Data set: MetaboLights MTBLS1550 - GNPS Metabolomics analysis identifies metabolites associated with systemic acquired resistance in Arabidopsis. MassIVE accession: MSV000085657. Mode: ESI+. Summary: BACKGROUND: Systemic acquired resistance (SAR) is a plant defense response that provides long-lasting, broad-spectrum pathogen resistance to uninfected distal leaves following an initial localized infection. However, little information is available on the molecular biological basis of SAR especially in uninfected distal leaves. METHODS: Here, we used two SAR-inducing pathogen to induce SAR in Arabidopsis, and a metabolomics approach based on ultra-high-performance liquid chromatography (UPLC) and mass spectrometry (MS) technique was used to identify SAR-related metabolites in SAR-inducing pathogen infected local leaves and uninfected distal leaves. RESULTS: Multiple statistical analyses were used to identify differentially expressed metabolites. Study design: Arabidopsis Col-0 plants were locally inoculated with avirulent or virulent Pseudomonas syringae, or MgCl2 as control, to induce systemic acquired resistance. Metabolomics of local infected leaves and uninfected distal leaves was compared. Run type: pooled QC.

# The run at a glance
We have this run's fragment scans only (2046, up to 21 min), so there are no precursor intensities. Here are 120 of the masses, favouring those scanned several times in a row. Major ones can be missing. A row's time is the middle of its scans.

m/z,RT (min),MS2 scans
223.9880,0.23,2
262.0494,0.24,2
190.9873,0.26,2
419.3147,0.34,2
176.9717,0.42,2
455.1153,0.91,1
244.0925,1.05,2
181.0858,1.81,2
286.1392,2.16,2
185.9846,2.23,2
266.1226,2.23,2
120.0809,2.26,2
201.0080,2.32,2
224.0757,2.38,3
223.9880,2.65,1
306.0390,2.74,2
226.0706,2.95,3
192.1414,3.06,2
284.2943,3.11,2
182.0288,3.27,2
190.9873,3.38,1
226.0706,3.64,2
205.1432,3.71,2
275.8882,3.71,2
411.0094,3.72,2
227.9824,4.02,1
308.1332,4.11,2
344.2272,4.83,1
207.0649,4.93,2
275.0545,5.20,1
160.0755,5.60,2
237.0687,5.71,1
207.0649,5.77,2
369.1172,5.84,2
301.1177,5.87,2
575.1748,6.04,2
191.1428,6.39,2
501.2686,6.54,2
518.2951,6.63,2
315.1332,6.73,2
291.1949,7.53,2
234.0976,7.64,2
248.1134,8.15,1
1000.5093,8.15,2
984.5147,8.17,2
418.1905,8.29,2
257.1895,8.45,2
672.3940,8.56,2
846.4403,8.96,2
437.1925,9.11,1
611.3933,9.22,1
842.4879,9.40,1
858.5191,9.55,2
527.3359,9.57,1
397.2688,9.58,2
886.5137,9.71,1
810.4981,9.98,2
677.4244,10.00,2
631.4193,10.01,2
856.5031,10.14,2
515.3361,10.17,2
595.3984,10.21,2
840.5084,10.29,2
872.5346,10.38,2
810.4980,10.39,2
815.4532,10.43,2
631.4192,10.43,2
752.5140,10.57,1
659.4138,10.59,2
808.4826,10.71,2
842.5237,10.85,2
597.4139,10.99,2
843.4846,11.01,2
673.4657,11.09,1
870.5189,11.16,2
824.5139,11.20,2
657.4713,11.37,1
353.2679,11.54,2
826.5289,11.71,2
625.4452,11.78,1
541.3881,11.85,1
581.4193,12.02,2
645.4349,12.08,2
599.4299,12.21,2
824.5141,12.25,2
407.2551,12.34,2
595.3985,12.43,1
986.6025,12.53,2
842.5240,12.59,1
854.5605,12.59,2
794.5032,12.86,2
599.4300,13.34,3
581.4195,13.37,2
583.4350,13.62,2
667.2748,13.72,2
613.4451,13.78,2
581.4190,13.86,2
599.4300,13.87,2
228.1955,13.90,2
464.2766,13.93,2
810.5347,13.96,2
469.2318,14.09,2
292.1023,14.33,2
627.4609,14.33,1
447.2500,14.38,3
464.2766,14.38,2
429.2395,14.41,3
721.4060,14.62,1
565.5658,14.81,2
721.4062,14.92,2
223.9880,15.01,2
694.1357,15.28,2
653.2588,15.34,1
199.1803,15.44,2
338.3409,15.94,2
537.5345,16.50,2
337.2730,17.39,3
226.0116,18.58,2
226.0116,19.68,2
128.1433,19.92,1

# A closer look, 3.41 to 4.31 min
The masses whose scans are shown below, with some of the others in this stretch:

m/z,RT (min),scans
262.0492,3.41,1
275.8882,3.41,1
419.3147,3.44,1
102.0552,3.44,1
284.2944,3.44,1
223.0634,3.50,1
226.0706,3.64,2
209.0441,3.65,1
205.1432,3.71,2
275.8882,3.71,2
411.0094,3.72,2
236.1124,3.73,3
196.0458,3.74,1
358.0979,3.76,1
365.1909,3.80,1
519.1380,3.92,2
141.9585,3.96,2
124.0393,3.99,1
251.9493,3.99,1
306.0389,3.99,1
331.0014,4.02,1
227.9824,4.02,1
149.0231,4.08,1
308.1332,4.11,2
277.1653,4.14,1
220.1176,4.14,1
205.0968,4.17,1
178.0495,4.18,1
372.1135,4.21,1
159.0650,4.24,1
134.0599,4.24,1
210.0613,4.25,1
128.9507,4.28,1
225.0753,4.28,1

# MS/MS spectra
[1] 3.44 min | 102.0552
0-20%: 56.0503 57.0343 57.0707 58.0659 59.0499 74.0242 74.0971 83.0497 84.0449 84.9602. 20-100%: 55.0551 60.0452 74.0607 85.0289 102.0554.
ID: C4H8NO2+; most likely C4H7NO2 as [M+H]+. No structure assigned.
Annotated peaks:
- 56.0503: C3H6N+ (CH2O2 lost)
- 57.0343: C3H5O+ (CH3NO lost)
- 58.0659: C3H8N+ (CO2 lost)
- 59.0499: C3H7O+ (HNCO lost)
- 60.0452: C2H6NO+ (C2H2O lost)
- 74.0242: C2H4NO2+ (C2H4 lost)
- 74.0607: C3H8NO+ (CO lost)
- 84.0449: C4H6NO+ (H2O lost)
- 85.0289: C4H5O2+ (NH3 lost)
- 102.0554: C4H8NO2+ (precursor)
Possible structures for C4H7NO2 [M+H]+ (probability):
- Acetoacetamide, CC(=O)CC(N)=O, p=0.39
- none of these, p=0.61

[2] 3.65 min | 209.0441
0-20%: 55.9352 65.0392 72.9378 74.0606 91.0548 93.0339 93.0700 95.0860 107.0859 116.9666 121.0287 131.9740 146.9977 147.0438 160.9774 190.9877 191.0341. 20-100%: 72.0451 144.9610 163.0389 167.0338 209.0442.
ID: Composition C10H9O5+; not identified further.
Annotated peaks:
- 65.0392: C5H5+
- 91.0548: C7H7+
- 93.0339: C6H5O+
- 93.0700: C7H9+
- 121.0287: C7H5O2+ (C3H4O3 lost)
- 147.0438: C9H7O2+ (CH2O3 lost)
- 163.0389: C9H7O3+ (CH2O2 lost)
- 167.0338: C8H7O4+ (C2H2O lost)
- 191.0341: C10H7O4+ (H2O lost)
- 209.0442: C10H9O5+ (precursor)

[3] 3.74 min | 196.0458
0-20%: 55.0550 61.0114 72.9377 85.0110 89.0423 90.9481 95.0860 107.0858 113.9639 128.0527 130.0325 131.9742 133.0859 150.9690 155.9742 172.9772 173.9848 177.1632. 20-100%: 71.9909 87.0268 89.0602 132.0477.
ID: C6H14NO2S2+; most likely C6H13NO2S2 as [M+H]+. No structure assigned.
Annotated peaks:
- 55.0550: C4H7+
- 61.0114: C2H5S+
- 71.9909: C2H2NS+
- 85.0110: C4H5S+
- 87.0268: C4H7S+
- 89.0423: C4H9S+
- 89.0602: C4H9O2+
- 128.0527: C6H10NS+
- 130.0325: C5H8NOS+
- 132.0477: C5H10NOS+ (CH4OS lost)

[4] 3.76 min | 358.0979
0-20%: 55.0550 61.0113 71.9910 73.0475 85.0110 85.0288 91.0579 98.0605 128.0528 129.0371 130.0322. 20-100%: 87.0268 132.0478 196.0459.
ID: C12H24NO7S2+; most likely C12H23NO7S2 as [M+H]+. No structure assigned. Class: Organooxygen compounds.
Annotated peaks:
- 55.0550: C4H7+
- 61.0113: C2H5S+
- 71.9910: C2H2NS+
- 85.0110: C4H5S+
- 87.0268: C4H7S+
- 91.0579: C4H11S+
- 98.0605: C5H8NO+
- 128.0528: C6H10NS+
- 130.0322: C5H8NOS+
- 132.0478: C5H10NOS+
Possible structures for C12H23NO7S2 [M+H]+ (probability):
- CS(=O)CCCCC(=NO)SC1OC(CO)C(O)C(O)C1O, p=0.10
- none of these, p=0.90

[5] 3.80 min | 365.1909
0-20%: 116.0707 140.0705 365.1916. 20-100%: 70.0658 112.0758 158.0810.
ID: Best ion formula, uncertain: C15H29N2O8+. Class: Carboxylic acids and derivatives.
Annotated peaks:
- 70.0658: C4H8N+
- 112.0758: C6H10NO+
- 116.0707: C5H10NO2+
- 158.0810: C7H12NO3+
- 365.1916: C15H29N2O8+ (precursor)

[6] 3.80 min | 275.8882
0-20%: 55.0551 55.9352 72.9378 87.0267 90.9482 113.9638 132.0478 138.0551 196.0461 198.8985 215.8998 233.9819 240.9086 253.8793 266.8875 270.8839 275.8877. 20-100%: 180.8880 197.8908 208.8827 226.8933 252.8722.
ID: Reads as inorganic or metal-containing ion.

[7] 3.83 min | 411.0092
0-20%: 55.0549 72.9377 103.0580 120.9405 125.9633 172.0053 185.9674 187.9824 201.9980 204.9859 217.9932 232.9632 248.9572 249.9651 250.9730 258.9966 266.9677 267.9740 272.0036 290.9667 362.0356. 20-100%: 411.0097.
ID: Reads as inorganic or metal-containing ion.

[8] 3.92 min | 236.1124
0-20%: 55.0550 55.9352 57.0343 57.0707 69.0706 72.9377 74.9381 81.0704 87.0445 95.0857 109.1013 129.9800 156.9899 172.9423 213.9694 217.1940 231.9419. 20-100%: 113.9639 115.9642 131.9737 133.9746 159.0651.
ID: Likely triacetin, CC(=O)OCC(COC(C)=O)OC(C)=O or a close isomer (C9H14O6, [M+NH4]+).

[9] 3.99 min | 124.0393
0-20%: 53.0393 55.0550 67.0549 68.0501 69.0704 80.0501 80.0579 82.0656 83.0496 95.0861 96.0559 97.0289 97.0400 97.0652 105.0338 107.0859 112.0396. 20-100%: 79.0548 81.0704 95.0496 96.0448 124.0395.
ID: Best ion formula, uncertain: C6H6NO2+. The call may need more than this one scan.

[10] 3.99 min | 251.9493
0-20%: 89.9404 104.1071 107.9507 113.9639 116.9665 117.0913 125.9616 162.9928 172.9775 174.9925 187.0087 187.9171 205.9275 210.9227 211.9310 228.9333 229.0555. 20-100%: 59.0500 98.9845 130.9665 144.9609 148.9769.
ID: Reads as inorganic or metal-containing ion.

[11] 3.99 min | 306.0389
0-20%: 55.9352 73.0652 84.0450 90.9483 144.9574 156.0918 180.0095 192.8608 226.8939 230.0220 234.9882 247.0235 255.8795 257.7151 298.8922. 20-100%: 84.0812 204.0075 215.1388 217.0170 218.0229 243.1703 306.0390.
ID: Likely iron adduct ion: FeC10H18O7+. A better scan would help confirm this.

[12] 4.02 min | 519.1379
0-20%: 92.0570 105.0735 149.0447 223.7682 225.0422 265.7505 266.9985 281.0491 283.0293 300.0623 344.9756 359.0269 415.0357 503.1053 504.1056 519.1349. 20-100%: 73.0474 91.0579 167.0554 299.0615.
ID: Reads as siloxane background ion.

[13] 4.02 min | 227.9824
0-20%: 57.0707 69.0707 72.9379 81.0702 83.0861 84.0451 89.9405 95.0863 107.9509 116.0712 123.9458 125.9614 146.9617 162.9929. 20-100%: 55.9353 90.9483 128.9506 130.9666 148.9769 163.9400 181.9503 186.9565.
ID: Reads as inorganic or metal-containing ion.

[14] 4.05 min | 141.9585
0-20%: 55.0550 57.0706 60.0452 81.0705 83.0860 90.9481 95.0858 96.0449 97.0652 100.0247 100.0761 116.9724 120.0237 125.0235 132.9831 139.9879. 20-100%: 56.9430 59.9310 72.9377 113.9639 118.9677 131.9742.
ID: Reads as inorganic or metal-containing ion.

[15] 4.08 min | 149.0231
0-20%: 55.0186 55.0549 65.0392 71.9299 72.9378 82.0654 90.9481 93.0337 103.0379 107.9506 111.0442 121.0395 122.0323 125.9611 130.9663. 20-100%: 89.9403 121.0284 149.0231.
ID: Reads as inorganic or metal-containing ion.

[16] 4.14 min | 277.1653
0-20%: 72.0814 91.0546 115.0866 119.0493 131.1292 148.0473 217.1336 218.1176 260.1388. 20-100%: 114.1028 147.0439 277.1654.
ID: Neutral formula C14H20N4O2 ([M+H]+); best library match Coumaroyl agmatine, SMILES NC(N)=NCCCCNC(=O)C=Cc1ccc(O)cc1. Compound class: Cinnamic acids and derivatives.
Annotated peaks:
- 72.0814: C4H10N+
- 91.0546: C7H7+ benzyl/tropylium
- 114.1028: C5H12N3+ from *CCCCN=C(N)N
- 115.0866: C5H11N2O+
- 119.0493: C8H7O+ from *C=Cc1ccc(O)cc1
- 131.1292: C5H15N4+ from *NCCCCN=C(N)N
- 147.0439: C9H7O2+ coumaroyl acylium
- 217.1336: C13H17N2O+ (CH4N2O lost)
- 218.1176: C13H16NO2+ from *CCCCNC(=O)C=Cc1ccc(O)cc1
- 277.1654: C14H21N4O2+ (precursor)

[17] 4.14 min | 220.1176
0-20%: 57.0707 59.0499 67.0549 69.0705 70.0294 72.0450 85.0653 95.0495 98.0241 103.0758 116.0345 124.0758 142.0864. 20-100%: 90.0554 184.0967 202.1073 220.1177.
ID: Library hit: pantothenic acid; C9H17NO5; [M+H]+; CC(C)(CO)C(O)C(=O)NCCC(=O)O. Compound class: Organic oxygen compounds > Organooxygen compounds.
Annotated peaks:
- 57.0707: C4H9+
- 59.0499: C3H7O+
- 67.0549: C5H7+
- 69.0705: C5H9+
- 70.0294: C3H4NO+
- 72.0450: C3H6NO+
- 85.0653: C5H9O+
- 90.0554: C3H8NO2+
- 95.0495: C6H7O+
- 98.0241: C4H4NO2+
- 103.0758: C5H11O2+ from *C(O)C(C)(C)CO
- 116.0345: C4H6NO3+ from *C(=O)NCCC(=O)O
- 124.0758: C7H10NO+
- 142.0864: C7H12NO2+ (C2H6O3 lost)
- 184.0967: C9H14NO3+ (2 H2O lost)
- 202.1073: C9H16NO4+ (H2O lost)
- 220.1177: C9H18NO5+ (precursor)

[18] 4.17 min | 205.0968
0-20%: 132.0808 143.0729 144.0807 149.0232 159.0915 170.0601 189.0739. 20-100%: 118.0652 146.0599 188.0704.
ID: [M+H]+, C11H12N2O2, c1ccc2[nH]cc(CC(N)C(=O)O)c2c1, Tryptophan [level 2] Alternative with the same formula: O=C(O)CNCc1c[nH]c2ccccc12. (Organoheterocyclic compounds / Indoles and derivatives).
Annotated peaks:
- 118.0652: C8H8N+ (C3H5NO2 lost)
- 132.0808: C9H10N+ (C2H3NO2 lost)
- 144.0807: C10H10N+ (CH3NO2 lost)
- 146.0599: C9H8NO+ (C2H5NO lost)
- 159.0915: C10H11N2+ (CH2O2 lost)
- 170.0601: C11H8NO+ (H2O + NH3 lost)
- 188.0704: C11H10NO2+ (NH3 lost)

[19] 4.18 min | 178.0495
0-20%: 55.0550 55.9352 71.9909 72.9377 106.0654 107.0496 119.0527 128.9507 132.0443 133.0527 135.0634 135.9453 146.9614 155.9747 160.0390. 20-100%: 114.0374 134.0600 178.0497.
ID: C9H8NO3+; most likely C9H7NO3 as [M+H]+. No structure assigned. Class: Indoles and derivatives.
Annotated peaks:
- 106.0654: C7H8N+ (C2O3 lost)
- 107.0496: C7H7O+ (C2HNO2 lost)
- 132.0443: C8H6NO+ (CH2O2 lost)
- 134.0600: C8H8NO+ (CO2 lost)
- 160.0390: C9H6NO2+ (H2O lost)
- 178.0497: C9H8NO3+ (precursor)

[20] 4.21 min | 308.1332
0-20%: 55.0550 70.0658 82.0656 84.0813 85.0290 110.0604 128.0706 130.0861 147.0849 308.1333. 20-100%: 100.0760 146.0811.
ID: Composition C12H22NO8+; not identified further.
Annotated peaks:
- 55.0550: C4H7+
- 70.0658: C4H8N+
- 82.0656: C5H8N+
- 84.0813: C5H10N+
- 85.0290: C4H5O2+
- 100.0760: C5H10NO+
- 110.0604: C6H8NO+
- 128.0706: C6H10NO2+
- 130.0861: C6H12NO2+
- 146.0811: C6H12NO3+
- 308.1333: C12H22NO8+ (precursor)

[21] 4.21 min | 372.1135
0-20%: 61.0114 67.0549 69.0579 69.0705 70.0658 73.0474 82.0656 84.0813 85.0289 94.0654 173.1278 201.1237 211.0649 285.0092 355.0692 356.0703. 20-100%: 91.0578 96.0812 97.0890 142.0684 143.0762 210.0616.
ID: Precursor loses C6H10O5 to 210.0616. By mass alone: 96.0812 C6H10N+, 94.0654 C6H8N+, 85.0289 C4H5O2+, 84.0813 C5H10N+, 82.0656 C5H8N+, 70.0658 C4H8N+, 69.0705 C5H9+.

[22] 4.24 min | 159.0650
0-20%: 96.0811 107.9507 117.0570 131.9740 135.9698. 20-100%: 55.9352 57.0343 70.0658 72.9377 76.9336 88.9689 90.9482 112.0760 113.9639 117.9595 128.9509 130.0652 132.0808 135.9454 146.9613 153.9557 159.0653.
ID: By mass alone: 96.0811 C6H10N+.

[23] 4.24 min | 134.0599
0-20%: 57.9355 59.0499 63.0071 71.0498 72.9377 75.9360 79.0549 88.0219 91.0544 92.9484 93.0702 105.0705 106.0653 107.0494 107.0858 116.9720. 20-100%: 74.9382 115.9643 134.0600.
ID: C8H8NO+; most likely C8H7NO as [M+H]+. No structure assigned.

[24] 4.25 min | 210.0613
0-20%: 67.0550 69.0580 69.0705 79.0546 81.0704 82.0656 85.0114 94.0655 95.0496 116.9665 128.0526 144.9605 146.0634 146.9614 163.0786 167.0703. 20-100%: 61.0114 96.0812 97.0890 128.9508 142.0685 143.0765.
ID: Ranked ion formulas (unconfirmed): C7H16NO2S2+ 0.47.

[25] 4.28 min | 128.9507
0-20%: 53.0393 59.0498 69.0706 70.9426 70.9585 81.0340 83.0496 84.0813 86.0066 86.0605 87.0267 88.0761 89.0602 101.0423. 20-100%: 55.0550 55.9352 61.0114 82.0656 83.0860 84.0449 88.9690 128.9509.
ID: Best ion formula, uncertain: C2H3Cl2O2+. The call may need more than this one scan. Some main peaks are unassigned, so the spectrum may be mixed.

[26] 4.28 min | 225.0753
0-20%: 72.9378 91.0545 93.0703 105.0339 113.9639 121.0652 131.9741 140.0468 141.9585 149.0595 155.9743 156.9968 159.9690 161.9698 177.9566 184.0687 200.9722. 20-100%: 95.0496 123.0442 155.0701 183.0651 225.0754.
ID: Tentatively COc1cc(C=O)cc(OC)c1OC(C)=O or a related isomer (C11H12O5, [M+H]+).
Annotated peaks:
- 91.0545: C7H7+
- 93.0703: C7H9+
- 95.0496: C6H7O+
- 105.0339: C7H5O+
- 121.0652: C8H9O+
- 123.0442: C7H7O2+
- 140.0468: C7H8O3+•
- 149.0595: C9H9O2+ (C2H4O3 lost)
- 155.0701: C8H11O3+ (C3H2O2 lost)
- 183.0651: C9H11O4+ (C2H2O lost)
- 225.0754: C11H13O5+ (precursor)
Possible structures for C11H12O5 [M+H]+ (probability):
- COc1cc(C=O)cc(OC)c1OC(C)=O, p=0.40
- none of these, p=0.60

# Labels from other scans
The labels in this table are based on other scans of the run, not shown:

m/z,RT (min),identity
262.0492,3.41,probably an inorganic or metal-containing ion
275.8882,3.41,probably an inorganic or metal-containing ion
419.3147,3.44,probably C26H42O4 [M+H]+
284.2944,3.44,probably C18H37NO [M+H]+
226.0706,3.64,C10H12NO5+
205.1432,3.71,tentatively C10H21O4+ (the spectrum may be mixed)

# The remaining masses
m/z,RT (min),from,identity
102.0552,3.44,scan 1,probably C4H7NO2 [M+H]+
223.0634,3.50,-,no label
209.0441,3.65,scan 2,C10H9O5+
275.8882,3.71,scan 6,probably an inorganic or metal-containing ion
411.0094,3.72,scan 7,probably an inorganic or metal-containing ion
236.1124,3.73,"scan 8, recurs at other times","likely triacetin or an isomer, C9H14O6 [M+NH4]+ (perhaps background, or a peak's tail)"
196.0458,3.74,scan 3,probably C6H13NO2S2 [M+H]+
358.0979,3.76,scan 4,probably C12H23NO7S2 [M+H]+
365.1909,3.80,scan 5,tentatively C15H29N2O8+
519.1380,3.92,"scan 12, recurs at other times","probably a siloxane background ion (perhaps background, or a peak's tail)"
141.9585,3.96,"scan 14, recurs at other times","probably an inorganic or metal-containing ion (perhaps background, or a peak's tail)"
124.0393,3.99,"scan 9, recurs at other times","tentatively C6H6NO2+ (perhaps background, or a peak's tail)"
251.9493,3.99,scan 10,probably an inorganic or metal-containing ion
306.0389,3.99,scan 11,probably an iron adduct ion
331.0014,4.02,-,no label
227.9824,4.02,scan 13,probably an inorganic or metal-containing ion
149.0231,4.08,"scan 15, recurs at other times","probably an inorganic or metal-containing ion (perhaps background, or a peak's tail)"
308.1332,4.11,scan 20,C12H22NO8+
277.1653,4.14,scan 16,"putatively Coumaroyl agmatine, C14H20N4O2 [M+H]+"
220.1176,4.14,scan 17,"putatively pantothenic acid, C9H17NO5 [M+H]+"
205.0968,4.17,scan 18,"putatively Tryptophan or an isomer, C11H12N2O2 [M+H]+"
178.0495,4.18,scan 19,probably C9H7NO3 [M+H]+
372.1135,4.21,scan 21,no label
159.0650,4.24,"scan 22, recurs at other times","no label (perhaps background, or a peak's tail)"
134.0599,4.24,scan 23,probably C8H7NO [M+H]+
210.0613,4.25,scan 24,no label
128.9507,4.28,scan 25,tentatively C2H3Cl2O2+ (the spectrum may be mixed)
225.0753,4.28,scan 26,"tentatively COc1cc(C=O)cc(OC)c1OC(C)=O or an isomer, C11H12O5 [M+H]+"